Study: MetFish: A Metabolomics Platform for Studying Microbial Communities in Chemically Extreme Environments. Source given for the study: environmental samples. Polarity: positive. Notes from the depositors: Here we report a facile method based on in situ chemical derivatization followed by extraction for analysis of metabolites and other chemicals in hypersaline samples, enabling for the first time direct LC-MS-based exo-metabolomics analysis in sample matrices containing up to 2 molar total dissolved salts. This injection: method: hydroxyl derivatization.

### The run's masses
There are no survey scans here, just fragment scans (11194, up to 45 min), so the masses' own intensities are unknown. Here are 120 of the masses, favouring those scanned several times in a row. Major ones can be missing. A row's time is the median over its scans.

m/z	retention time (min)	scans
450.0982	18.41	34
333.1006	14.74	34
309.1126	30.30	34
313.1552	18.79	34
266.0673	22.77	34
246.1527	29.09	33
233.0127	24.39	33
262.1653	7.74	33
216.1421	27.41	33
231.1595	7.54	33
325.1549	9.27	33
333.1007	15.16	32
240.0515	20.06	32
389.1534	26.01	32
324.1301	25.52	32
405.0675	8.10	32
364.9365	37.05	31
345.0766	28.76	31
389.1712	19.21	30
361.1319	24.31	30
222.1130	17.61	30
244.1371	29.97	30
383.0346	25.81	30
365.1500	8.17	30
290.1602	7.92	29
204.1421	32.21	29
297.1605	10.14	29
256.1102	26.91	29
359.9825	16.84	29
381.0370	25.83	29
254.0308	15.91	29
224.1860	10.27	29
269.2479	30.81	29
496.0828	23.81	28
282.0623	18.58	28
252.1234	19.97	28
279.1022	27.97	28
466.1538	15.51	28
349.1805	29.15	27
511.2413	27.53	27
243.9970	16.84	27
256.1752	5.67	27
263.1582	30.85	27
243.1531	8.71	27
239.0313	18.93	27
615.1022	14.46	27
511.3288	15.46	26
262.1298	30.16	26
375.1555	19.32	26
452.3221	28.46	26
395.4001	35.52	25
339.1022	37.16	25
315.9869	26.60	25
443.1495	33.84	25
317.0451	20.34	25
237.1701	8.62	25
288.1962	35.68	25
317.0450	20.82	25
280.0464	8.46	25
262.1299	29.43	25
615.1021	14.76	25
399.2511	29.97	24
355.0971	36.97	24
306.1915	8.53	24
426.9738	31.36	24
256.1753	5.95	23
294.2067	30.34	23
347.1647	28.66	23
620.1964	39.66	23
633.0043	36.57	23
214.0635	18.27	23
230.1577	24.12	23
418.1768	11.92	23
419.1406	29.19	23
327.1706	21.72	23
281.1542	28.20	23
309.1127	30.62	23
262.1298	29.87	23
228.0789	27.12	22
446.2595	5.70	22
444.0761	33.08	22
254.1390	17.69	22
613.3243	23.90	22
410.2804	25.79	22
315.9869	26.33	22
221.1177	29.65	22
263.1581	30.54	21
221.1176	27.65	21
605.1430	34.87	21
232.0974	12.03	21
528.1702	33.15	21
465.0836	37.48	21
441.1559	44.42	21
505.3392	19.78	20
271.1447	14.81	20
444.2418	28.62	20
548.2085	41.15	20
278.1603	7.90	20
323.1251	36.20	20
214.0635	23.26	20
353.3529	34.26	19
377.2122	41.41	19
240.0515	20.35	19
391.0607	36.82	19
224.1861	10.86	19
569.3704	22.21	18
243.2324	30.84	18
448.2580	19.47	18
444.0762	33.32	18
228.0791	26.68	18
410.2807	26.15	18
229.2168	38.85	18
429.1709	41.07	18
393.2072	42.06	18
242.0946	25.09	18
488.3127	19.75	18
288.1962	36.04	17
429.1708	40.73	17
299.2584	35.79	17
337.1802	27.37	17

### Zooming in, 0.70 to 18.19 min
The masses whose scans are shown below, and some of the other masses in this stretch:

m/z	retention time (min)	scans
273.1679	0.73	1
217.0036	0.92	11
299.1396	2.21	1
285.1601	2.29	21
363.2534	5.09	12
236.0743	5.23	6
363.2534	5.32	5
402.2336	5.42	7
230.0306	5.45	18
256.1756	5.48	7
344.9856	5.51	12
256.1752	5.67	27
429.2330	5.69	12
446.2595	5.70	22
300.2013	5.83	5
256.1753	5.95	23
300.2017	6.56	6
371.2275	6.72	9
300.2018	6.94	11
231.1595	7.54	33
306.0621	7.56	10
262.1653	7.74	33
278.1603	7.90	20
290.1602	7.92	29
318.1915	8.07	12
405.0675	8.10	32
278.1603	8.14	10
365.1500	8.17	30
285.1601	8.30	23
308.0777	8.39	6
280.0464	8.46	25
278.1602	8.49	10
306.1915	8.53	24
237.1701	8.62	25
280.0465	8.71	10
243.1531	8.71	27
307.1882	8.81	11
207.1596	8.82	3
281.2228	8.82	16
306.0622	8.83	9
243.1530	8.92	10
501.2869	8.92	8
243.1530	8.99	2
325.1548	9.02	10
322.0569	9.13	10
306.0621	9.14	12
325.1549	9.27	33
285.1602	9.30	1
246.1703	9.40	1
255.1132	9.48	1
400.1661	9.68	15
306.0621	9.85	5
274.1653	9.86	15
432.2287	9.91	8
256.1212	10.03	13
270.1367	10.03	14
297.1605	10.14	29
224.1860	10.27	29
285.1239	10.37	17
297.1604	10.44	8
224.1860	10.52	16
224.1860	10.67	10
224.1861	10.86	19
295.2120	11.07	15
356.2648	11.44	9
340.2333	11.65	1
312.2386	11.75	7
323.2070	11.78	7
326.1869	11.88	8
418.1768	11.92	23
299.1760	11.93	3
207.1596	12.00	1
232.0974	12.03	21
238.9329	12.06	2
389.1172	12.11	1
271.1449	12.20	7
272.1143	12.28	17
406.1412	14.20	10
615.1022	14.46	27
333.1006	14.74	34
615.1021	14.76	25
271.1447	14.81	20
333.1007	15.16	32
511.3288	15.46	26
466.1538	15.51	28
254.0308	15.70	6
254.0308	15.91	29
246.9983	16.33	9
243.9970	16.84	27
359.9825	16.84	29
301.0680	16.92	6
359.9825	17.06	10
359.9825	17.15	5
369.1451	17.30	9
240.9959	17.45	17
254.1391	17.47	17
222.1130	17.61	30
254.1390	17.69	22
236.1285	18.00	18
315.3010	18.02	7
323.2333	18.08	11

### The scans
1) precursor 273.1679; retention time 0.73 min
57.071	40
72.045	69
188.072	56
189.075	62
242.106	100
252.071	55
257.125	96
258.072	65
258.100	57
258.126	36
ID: Small ions: 72.045 C3H6NO+. Formula: undetermined. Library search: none.

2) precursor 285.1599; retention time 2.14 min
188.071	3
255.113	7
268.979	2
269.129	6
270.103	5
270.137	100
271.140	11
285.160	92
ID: Ion formula probably C17H21N2O2+. This scan alone may not settle the call.

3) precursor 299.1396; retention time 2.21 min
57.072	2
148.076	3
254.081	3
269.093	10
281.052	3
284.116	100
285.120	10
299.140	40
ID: Likely formula C17H18N2O3 ([M+H]+, ion C17H19N2O3+). (p = 0.78).
Assigned peaks: 299.140: C17H19N2O3+ (precursor) | 284.116: C16H16N2O3+• | 269.093: C15H13N2O3+ loss of C2H6

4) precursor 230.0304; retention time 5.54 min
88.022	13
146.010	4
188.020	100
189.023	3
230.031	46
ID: Ion formula probably C9H12NO2S2+. (p = 0.53).
Ranked candidates for C9H11NO2S2 [M+H]+: 0.13 CC(=O)C(C(C)=O)=C1SCC(=S)N1C (in silico) | 0.87 something else
Assigned peaks: 230.031: C9H12NO2S2+ (precursor) | 188.020: C7H10NOS2+ loss of C2H2O | 88.022: C3H6NS+

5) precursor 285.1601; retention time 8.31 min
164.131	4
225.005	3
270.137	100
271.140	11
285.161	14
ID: Likely formula C17H20N2O2 ([M+H]+, ion C17H21N2O2+). This scan alone may not settle the call. (p = 0.71).
Assigned peaks: 285.161: C17H21N2O2+ (precursor) | 270.137: C16H18N2O2+•

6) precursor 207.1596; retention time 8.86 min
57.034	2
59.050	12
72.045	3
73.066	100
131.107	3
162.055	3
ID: Likely formula C10H22O4 ([M+H]+, ion C10H23O4+). (p = 0.95).
Ranked candidates for C10H22O4 [M+H]+: 0.37 COCC(C)OCC(C)OCC(C)O | 0.07 2-[2-(2-methoxypropoxy)propoxy]propan-1-ol, COC(C)COC(C)COC(C)CO | 0.05 1-[2-(2-methoxypropoxy)propoxy]propan-2-ol, COC(C)COC(C)COCC(C)O | 0.51 something else
Assigned peaks: 73.066: C4H9O+ | 59.050: C3H7O+

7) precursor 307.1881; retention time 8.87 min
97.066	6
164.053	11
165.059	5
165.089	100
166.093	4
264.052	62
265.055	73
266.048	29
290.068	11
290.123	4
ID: Composition C16H28NaO4+; not identified further.

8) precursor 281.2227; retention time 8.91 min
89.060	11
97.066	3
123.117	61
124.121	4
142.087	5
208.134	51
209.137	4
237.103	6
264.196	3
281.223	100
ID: Composition C16H29N2O2+; not identified further. (p = 1.00).
Ranked candidates for C16H28N2O2 [M+H]+: 0.13 CC(C)C1CC(=O)N(C2CC(C)(C)NC(C)(C)C2)C1=O | 0.08 CCCC1CC(=O)N(C2CC(C)(C)NC(C)(C)C2)C1=O | 0.79 something else
Assigned peaks: 281.223: C16H29N2O2+ (precursor) | 208.134: C12H18NO2+ loss of C4H11N | 142.087: C7H12NO2+ | 123.117: C9H15+ | 97.066: C6H9O+

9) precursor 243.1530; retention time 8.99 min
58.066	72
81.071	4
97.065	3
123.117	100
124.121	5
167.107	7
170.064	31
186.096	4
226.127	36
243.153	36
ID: Likely formula C12H22N2OS ([M+H]+, ion C12H23N2OS+). (p = 0.88).
Assigned peaks: 243.153: C12H23N2OS+ (precursor) | 226.127: C12H20NOS+ loss of NH3 | 170.064: C8H12NOS+ loss of C4H11N | 123.117: C9H15+ | 81.071: C6H9+ | 58.066: C3H8N+

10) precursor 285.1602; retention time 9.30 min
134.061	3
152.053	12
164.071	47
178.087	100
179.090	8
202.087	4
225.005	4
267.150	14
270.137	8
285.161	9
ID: Likely formula C17H20N2O2 ([M+H]+, ion C17H21N2O2+). (p = 0.77).
Assigned peaks: 285.161: C17H21N2O2+ (precursor) | 267.150: C17H19N2O+ loss of H2O | 178.087: C10H12NO2+ | 164.071: C9H10NO2+

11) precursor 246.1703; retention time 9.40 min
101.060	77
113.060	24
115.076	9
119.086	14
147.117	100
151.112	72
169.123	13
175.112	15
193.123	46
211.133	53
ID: Composition C12H24NO4+; not identified further. (p = 1.00).
Assigned peaks: 211.133: C12H19O3+ loss of H2O + NH3 | 193.123: C12H17O2+ loss of 2 H2O + NH3 | 175.112: C12H15O+ | 169.123: C10H17O2+ loss of C2H7NO2 | 151.112: C10H15O+ | 147.117: C11H15+ | 119.086: C9H11+ | 115.076: C6H11O2+ | 113.060: C6H9O2+ | 101.060: C5H9O2+

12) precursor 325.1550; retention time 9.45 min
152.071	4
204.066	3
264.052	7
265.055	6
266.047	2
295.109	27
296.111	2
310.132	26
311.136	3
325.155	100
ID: Candidate ion formulas, none certain: C19H21N2O3+, score 0.94. Top candidate: [M+H]+ of C19H20N2O3. Under C19H21N2O3+: assigned ions: 295.109 C17H15N2O3+, 204.066 C11H10NO3+, 152.071 C8H10NO2+. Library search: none.

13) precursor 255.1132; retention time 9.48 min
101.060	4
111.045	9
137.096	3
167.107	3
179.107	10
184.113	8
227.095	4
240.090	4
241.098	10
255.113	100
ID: Ion formula probably C15H15N2O2+. (p = 0.85).
Ranked candidates for C15H14N2O2 [M+H]+: 0.12 CN(c1ccc(C=N)cc1)c1ccc(C(=O)O)cc1 (in silico) | 0.88 something else
Assigned peaks: 255.113: C15H15N2O2+ (precursor) | 241.098: C14H13N2O2+ loss of CH2 | 240.090: C14H12N2O2+• | 227.095: C14H13NO2+• | 184.113: C13H14N+ loss of C2HNO2 | 111.045: C6H7O2+ | 101.060: C5H9O2+

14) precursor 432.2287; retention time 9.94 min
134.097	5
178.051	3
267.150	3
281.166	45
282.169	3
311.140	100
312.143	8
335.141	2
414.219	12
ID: Ion formula probably C26H30N3O3+. (p = 0.65).
Assigned peaks: 414.219: C26H28N3O2+ loss of H2O | 311.140: C18H19N2O3+ | 281.166: C18H21N2O+ | 134.097: C9H12N+

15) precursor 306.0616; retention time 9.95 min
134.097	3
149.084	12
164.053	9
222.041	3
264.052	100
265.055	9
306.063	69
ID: Ion C14H12NO7+; neutral C14H11NO7, RDBE 10; structure open.
Assigned peaks: 306.063: C14H12NO7+ (precursor) | 264.052: C12H10NO6+ loss of C2H2O

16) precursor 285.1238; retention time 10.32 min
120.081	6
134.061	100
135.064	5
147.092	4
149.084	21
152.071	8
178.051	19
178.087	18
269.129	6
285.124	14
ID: Likely formula C16H16N2O3 ([M+H]+, ion C16H17N2O3+). (p = 0.85).
Ranked candidates for C16H16N2O3 [M+H]+: 0.16 [2-(methylamino)benzoyl] 2-(methylamino)benzoate, CNc1ccccc1C(=O)OC(=O)c1ccccc1NC | 0.84 something else
Assigned peaks: 285.124: C16H17N2O3+ (precursor) | 178.087: C10H12NO2+ | 178.051: C9H8NO3+ | 152.071: C8H10NO2+ | 149.084: C9H11NO+• | 134.061: C8H8NO+ | 120.081: C8H10N+

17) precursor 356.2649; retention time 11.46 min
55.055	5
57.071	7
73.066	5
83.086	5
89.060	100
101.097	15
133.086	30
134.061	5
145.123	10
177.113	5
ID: Likely formula C16H34O7 ([M+NH4]+, ion C16H38NO7+). (p = 1.00).
Ranked candidates for C16H34O7 [M+NH4]+: 0.54 CCCCOCCOCCOCCOCCOCCOCCO | 0.46 something else
Assigned peaks: 177.113: C8H17O4+ | 145.123: C8H17O2+ | 133.086: C6H13O3+ | 101.097: C6H13O+ | 89.060: C4H9O2+ | 83.086: C6H11+ | 73.066: C4H9O+ | 57.071: C4H9+ | 55.055: C4H7+

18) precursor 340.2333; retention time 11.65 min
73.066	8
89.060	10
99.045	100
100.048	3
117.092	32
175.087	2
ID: Likely formula C15H30O7 ([M+NH4]+, ion C15H34NO7+). (p = 0.99).
Ranked candidates for C15H30O7 [M+NH4]+: 0.13 CCOCCOCCOCCC(=O)OCCOCCOCC (in silico) | 0.10 CCOCCOCCOCCOCCOCCC(=O)OCC | 0.10 CCOCCOCCOCCOCCOCCOCC1CO1 | 0.67 something else
Assigned peaks: 117.092: C6H13O2+ | 99.045: C5H7O2+ | 89.060: C4H9O2+ | 73.066: C4H9O+

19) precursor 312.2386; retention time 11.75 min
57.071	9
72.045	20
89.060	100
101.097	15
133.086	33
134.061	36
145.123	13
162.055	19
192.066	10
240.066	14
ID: Composition C14H34NO6+; not identified further. (p = 0.99). Class: Organooxygen compounds.
Assigned peaks: 145.123: C8H17O2+ | 133.086: C6H13O3+ | 101.097: C6H13O+ | 89.060: C4H9O2+ | 57.071: C4H9+

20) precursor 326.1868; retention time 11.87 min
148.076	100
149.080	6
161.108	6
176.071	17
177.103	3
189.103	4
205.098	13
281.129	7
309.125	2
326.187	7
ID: Likely formula C19H23N3O2 ([M+H]+, ion C19H24N3O2+). (p = 0.94).
Assigned peaks: 326.187: C19H24N3O2+ (precursor) | 281.129: C17H17N2O2+ loss of C2H7N | 205.098: C11H13N2O2+ | 176.071: C10H10NO2+ | 161.108: C10H13N2+ | 148.076: C9H10NO+

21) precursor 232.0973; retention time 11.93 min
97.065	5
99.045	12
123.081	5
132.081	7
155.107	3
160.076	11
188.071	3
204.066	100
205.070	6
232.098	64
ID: Likely formula C13H13NO3 ([M+H]+, ion C13H14NO3+). (p = 0.85).
Assigned peaks: 232.098: C13H14NO3+ (precursor) | 204.066: C11H10NO3+ loss of C2H4 | 160.076: C10H10NO+ loss of C3H4O2 | 132.081: C9H10N+ | 123.081: C8H11O+ | 99.045: C5H7O2+ | 97.065: C6H9O+

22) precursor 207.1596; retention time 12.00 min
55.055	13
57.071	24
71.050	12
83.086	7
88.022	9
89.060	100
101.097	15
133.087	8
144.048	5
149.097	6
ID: Tentatively Triethylene glycol monobutyl ether, CCCCOCCOCCOCCO or a related isomer (C10H22O4, [M+H]+). (p = 0.67). Class: Organooxygen compounds.
Ranked candidates for C10H22O4 [M+H]+: 0.35 Triethylene glycol monobutyl ether, CCCCOCCOCCOCCO | 0.65 something else
Assigned peaks: 133.087: C6H13O3+ loss of C4H10O | 101.097: C6H13O+ | 89.060: C4H9O2+ | 83.086: C6H11+ | 71.050: C4H7O+ | 57.071: C4H9+ | 55.055: C4H7+

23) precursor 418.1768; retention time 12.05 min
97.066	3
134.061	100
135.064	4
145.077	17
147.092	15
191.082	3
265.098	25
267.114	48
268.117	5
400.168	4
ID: Likely formula C24H23N3O4 ([M+H]+, ion C24H24N3O4+). (p = 0.84).
Assigned peaks: 400.168: C24H22N3O3+ loss of H2O | 267.114: C16H15N2O2+ | 265.098: C16H13N2O2+ | 147.092: C9H11N2+ | 145.077: C9H9N2+ | 134.061: C8H8NO+

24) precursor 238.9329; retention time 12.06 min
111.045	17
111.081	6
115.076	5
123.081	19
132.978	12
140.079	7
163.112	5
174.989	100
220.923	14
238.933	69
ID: Reads as inorganic or metal-containing ion. (p = 0.80)

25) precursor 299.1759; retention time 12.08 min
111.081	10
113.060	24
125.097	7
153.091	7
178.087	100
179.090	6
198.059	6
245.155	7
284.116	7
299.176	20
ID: Composition C18H23N2O2+; not identified further. (p = 0.97).
Assigned peaks: 299.176: C18H23N2O2+ (precursor) | 245.155: C16H21O2+ loss of C2H2N2 | 178.087: C10H12NO2+ | 153.091: C9H13O2+ | 125.097: C8H13O+ | 113.060: C6H9O2+ | 111.081: C7H11O+

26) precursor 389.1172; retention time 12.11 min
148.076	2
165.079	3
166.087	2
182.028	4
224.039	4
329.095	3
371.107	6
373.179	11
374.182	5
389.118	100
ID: Formula: undetermined. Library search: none.

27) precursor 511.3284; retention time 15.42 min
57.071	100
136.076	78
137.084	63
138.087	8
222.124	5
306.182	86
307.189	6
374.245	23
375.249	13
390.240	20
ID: Small ions: 136.076 C8H10NO+, 57.071 C4H9+. Commonly read as 136.076 (tyrosine immonium), though other structures fit. Formula: undetermined. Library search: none.

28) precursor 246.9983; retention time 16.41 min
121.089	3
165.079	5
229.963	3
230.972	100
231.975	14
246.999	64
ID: Reads as inorganic or metal-containing ion. (p = 0.80)

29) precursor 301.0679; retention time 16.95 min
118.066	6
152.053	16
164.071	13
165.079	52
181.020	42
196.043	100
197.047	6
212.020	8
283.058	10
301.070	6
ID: Ion formula probably C12H17N2O3S2+. (p = 0.51).
Assigned peaks: 301.070: C12H17N2O3S2+ (precursor) | 283.058: C12H15N2O2S2+ loss of H2O | 212.020: C9H10NOS2+ loss of C3H7NO2 | 196.043: C9H10NO2S+ | 181.020: C8H7NO2S+• | 165.079: C9H11NO2+• | 164.071: C9H10NO2+ | 152.053: C8H10NS+ | 118.066: C8H8N+

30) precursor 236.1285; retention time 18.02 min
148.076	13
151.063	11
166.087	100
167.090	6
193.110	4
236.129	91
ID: Likely formula C13H17NO3 ([M+H]+, ion C13H18NO3+). (p = 0.76).
Ranked candidates for C13H17NO3 [M+H]+: 0.09 CN(C)c1ccc(C(=O)OCC=CCO)cc1 (in silico) | 0.03 CC(=O)C(C)OC(=O)c1ccc(N(C)C)cc1 (in silico) | 0.88 something else
Assigned peaks: 236.129: C13H18NO3+ (precursor) | 166.087: C9H12NO2+ loss of C4H6O | 151.063: C8H9NO2+• | 148.076: C9H10NO+ loss of C4H8O2

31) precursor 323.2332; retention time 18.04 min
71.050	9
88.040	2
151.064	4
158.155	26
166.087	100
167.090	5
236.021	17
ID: Ion C18H31N2O3+; neutral C18H30N2O3, RDBE 5; structure open.
Assigned peaks: 166.087: C9H12NO2+ | 158.155: C9H20NO+ | 71.050: C4H7O+

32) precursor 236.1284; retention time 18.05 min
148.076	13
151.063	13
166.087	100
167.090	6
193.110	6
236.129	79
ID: Likely formula C13H17NO3 ([M+H]+, ion C13H18NO3+). (p = 0.76).
Ranked candidates for C13H17NO3 [M+H]+: 0.09 CN(C)c1ccc(C(=O)OCC=CCO)cc1 (in silico) | 0.03 CC(=O)C(C)OC(=O)c1ccc(N(C)C)cc1 (in silico) | 0.88 something else
Assigned peaks: 236.129: C13H18NO3+ (precursor) | 166.087: C9H12NO2+ loss of C4H6O | 151.063: C8H9NO2+• | 148.076: C9H10NO+ loss of C4H8O2

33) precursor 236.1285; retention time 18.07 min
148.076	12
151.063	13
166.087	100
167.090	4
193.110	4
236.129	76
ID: Likely formula C13H17NO3 ([M+H]+, ion C13H18NO3+). (p = 0.76).
Ranked candidates for C13H17NO3 [M+H]+: 0.09 CN(C)c1ccc(C(=O)OCC=CCO)cc1 (in silico) | 0.03 CC(=O)C(C)OC(=O)c1ccc(N(C)C)cc1 (in silico) | 0.88 something else
Assigned peaks: 236.129: C13H18NO3+ (precursor) | 166.087: C9H12NO2+ loss of C4H6O | 151.063: C8H9NO2+• | 148.076: C9H10NO+ loss of C4H8O2

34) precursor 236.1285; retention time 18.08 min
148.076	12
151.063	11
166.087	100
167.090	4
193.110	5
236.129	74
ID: Likely formula C13H17NO3 ([M+H]+, ion C13H18NO3+). (p = 0.76).
Ranked candidates for C13H17NO3 [M+H]+: 0.09 CN(C)c1ccc(C(=O)OCC=CCO)cc1 (in silico) | 0.03 CC(=O)C(C)OC(=O)c1ccc(N(C)C)cc1 (in silico) | 0.88 something else
Assigned peaks: 236.129: C13H18NO3+ (precursor) | 166.087: C9H12NO2+ loss of C4H6O | 151.063: C8H9NO2+• | 148.076: C9H10NO+ loss of C4H8O2

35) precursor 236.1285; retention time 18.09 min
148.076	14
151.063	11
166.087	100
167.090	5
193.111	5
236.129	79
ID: Likely formula C13H17NO3 ([M+H]+, ion C13H18NO3+). (p = 0.76).
Ranked candidates for C13H17NO3 [M+H]+: 0.09 CN(C)c1ccc(C(=O)OCC=CCO)cc1 (in silico) | 0.03 CC(=O)C(C)OC(=O)c1ccc(N(C)C)cc1 (in silico) | 0.88 something else
Assigned peaks: 236.129: C13H18NO3+ (precursor) | 166.087: C9H12NO2+ loss of C4H6O | 151.063: C8H9NO2+• | 148.076: C9H10NO+ loss of C4H8O2

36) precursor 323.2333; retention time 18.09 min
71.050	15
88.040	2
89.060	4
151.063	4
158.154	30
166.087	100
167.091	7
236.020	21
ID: Level 4: C18H30N2O3 | [M+H]+.
Assigned peaks: 166.087: C9H12NO2+ | 158.154: C9H20NO+ | 71.050: C4H7O+

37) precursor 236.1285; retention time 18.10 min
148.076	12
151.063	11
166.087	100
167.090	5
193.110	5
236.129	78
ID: Likely formula C13H17NO3 ([M+H]+, ion C13H18NO3+). (p = 0.76).
Ranked candidates for C13H17NO3 [M+H]+: 0.09 CN(C)c1ccc(C(=O)OCC=CCO)cc1 (in silico) | 0.03 CC(=O)C(C)OC(=O)c1ccc(N(C)C)cc1 (in silico) | 0.88 something else
Assigned peaks: 236.129: C13H18NO3+ (precursor) | 166.087: C9H12NO2+ loss of C4H6O | 151.063: C8H9NO2+• | 148.076: C9H10NO+ loss of C4H8O2

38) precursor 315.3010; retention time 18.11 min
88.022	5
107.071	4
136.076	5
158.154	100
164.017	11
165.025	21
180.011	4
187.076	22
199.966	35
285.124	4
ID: Composition C18H39N2O2+; not identified further. (p = 0.95).
Assigned peaks: 158.154: C9H20NO+

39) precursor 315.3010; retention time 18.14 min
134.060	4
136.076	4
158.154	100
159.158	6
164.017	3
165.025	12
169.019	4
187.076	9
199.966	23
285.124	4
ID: Composition C18H39N2O2+; not identified further. (p = 0.95).
Assigned peaks: 158.154: C9H20NO+

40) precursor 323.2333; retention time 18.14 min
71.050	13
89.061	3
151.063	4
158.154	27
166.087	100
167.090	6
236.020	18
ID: Ion C18H31N2O3+; neutral C18H30N2O3, RDBE 5; structure open.
Assigned peaks: 166.087: C9H12NO2+ | 158.154: C9H20NO+ | 71.050: C4H7O+

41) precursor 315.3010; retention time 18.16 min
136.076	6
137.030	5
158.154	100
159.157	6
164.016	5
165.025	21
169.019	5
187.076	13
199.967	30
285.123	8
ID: Composition C18H39N2O2+; not identified further. (p = 0.95).
Assigned peaks: 158.154: C9H20NO+

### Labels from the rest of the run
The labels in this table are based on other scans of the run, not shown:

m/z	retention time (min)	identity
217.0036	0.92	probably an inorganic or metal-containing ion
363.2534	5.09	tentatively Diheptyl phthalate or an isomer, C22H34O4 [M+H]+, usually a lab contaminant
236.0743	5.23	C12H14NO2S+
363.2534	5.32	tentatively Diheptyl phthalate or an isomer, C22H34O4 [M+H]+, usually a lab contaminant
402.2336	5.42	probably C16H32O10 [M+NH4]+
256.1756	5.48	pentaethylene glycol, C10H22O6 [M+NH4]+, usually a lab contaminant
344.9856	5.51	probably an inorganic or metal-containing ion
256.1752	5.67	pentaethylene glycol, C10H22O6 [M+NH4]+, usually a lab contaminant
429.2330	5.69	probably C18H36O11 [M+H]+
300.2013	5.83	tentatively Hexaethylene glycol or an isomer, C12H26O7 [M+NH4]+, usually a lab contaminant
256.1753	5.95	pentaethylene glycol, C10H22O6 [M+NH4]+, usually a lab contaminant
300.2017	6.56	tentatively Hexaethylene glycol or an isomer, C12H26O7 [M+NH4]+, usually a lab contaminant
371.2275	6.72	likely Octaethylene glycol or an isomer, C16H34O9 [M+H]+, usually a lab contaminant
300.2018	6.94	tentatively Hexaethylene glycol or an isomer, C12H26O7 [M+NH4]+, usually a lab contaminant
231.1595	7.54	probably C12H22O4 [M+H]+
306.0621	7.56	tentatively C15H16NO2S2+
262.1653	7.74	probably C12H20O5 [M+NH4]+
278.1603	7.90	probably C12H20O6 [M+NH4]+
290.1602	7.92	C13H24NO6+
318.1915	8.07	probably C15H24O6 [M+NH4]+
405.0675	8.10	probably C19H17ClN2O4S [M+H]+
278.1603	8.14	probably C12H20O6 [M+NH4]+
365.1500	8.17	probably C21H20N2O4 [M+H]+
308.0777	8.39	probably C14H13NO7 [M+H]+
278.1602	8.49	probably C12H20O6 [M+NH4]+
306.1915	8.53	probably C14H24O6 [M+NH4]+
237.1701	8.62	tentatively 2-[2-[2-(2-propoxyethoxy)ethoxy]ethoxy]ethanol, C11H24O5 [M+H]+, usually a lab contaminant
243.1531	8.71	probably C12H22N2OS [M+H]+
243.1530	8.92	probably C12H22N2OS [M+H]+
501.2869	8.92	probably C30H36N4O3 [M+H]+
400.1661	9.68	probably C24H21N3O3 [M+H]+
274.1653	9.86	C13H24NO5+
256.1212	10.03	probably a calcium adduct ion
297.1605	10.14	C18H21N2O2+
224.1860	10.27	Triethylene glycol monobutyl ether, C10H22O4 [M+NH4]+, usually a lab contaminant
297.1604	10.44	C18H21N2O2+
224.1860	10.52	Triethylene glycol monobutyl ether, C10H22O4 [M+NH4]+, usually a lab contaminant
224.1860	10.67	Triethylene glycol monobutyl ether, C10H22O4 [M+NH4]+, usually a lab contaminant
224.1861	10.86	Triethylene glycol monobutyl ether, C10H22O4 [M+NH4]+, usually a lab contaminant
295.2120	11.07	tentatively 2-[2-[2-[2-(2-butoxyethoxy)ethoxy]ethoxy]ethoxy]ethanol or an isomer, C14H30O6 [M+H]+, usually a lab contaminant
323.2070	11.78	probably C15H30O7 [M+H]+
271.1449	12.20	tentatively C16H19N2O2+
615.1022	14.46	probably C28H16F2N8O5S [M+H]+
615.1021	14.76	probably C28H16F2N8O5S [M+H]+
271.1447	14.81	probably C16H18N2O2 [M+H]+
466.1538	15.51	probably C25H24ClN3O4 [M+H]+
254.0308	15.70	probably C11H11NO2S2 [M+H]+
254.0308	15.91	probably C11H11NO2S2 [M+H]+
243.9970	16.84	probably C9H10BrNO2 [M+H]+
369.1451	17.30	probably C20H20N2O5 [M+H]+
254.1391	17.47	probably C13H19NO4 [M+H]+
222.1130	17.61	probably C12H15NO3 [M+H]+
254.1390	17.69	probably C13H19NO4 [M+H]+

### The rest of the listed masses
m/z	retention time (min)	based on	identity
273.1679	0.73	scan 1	unknown
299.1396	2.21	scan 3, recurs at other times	probably C17H18N2O3 [M+H]+ (perhaps background, or a peak's tail)
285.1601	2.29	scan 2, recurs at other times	tentatively C17H21N2O2+ (perhaps background, or a peak's tail)
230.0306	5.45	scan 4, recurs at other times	tentatively C9H12NO2S2+ (perhaps background, or a peak's tail)
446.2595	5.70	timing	probably [M+NH4]+ of the molecule that gives 429.2330 (C18H36O11)
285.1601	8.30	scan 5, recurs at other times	probably C17H20N2O2 [M+H]+ (perhaps background, or a peak's tail)
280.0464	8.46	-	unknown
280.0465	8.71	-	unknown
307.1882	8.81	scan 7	probably C16H28NaO4+
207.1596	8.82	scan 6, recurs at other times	probably C10H22O4 [M+H]+ (perhaps background, or a peak's tail)
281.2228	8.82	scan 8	C16H29N2O2+
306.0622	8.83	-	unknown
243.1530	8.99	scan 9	probably C12H22N2OS [M+H]+
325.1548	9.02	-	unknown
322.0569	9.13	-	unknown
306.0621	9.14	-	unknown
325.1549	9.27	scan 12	unknown
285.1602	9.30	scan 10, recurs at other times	probably C17H20N2O2 [M+H]+ (perhaps background, or a peak's tail)
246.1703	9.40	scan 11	C12H24NO4+
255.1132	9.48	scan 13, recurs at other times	tentatively C15H15N2O2+ (perhaps background, or a peak's tail)
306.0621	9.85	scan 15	C14H12NO7+
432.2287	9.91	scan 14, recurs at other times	tentatively C26H30N3O3+ (perhaps background, or a peak's tail)
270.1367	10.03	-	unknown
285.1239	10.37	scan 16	probably C16H16N2O3 [M+H]+
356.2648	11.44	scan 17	probably C16H34O7 [M+NH4]+
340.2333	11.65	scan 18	probably C15H30O7 [M+NH4]+
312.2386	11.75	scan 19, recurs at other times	C14H34NO6+ (perhaps background, or a peak's tail)
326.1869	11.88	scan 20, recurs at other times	probably C19H23N3O2 [M+H]+ (perhaps background, or a peak's tail)
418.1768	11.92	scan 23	probably C24H23N3O4 [M+H]+
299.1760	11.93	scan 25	C18H23N2O2+
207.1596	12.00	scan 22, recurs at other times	tentatively Triethylene glycol monobutyl ether or an isomer, C10H22O4 [M+H]+, usually a lab contaminant (perhaps background, or a peak's tail)
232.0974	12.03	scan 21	probably C13H13NO3 [M+H]+
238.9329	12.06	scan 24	probably an inorganic or metal-containing ion
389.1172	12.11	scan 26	unknown
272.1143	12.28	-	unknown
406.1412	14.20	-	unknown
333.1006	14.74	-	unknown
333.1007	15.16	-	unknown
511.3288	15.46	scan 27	unknown
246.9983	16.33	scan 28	probably an inorganic or metal-containing ion
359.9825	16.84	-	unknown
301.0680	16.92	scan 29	tentatively C12H17N2O3S2+
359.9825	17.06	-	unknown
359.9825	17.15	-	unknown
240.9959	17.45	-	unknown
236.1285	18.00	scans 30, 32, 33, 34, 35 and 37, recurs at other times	probably C13H17NO3 [M+H]+ (perhaps background, or a peak's tail)
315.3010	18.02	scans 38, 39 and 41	C18H39N2O2+
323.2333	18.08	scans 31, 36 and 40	probably C18H30N2O3 [M+H]+

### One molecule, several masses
- At 5.69 min, 2 masses probably come from one molecule, C18H36O11: 429.2330 [M+H]+ and 446.2595 [M+NH4]+.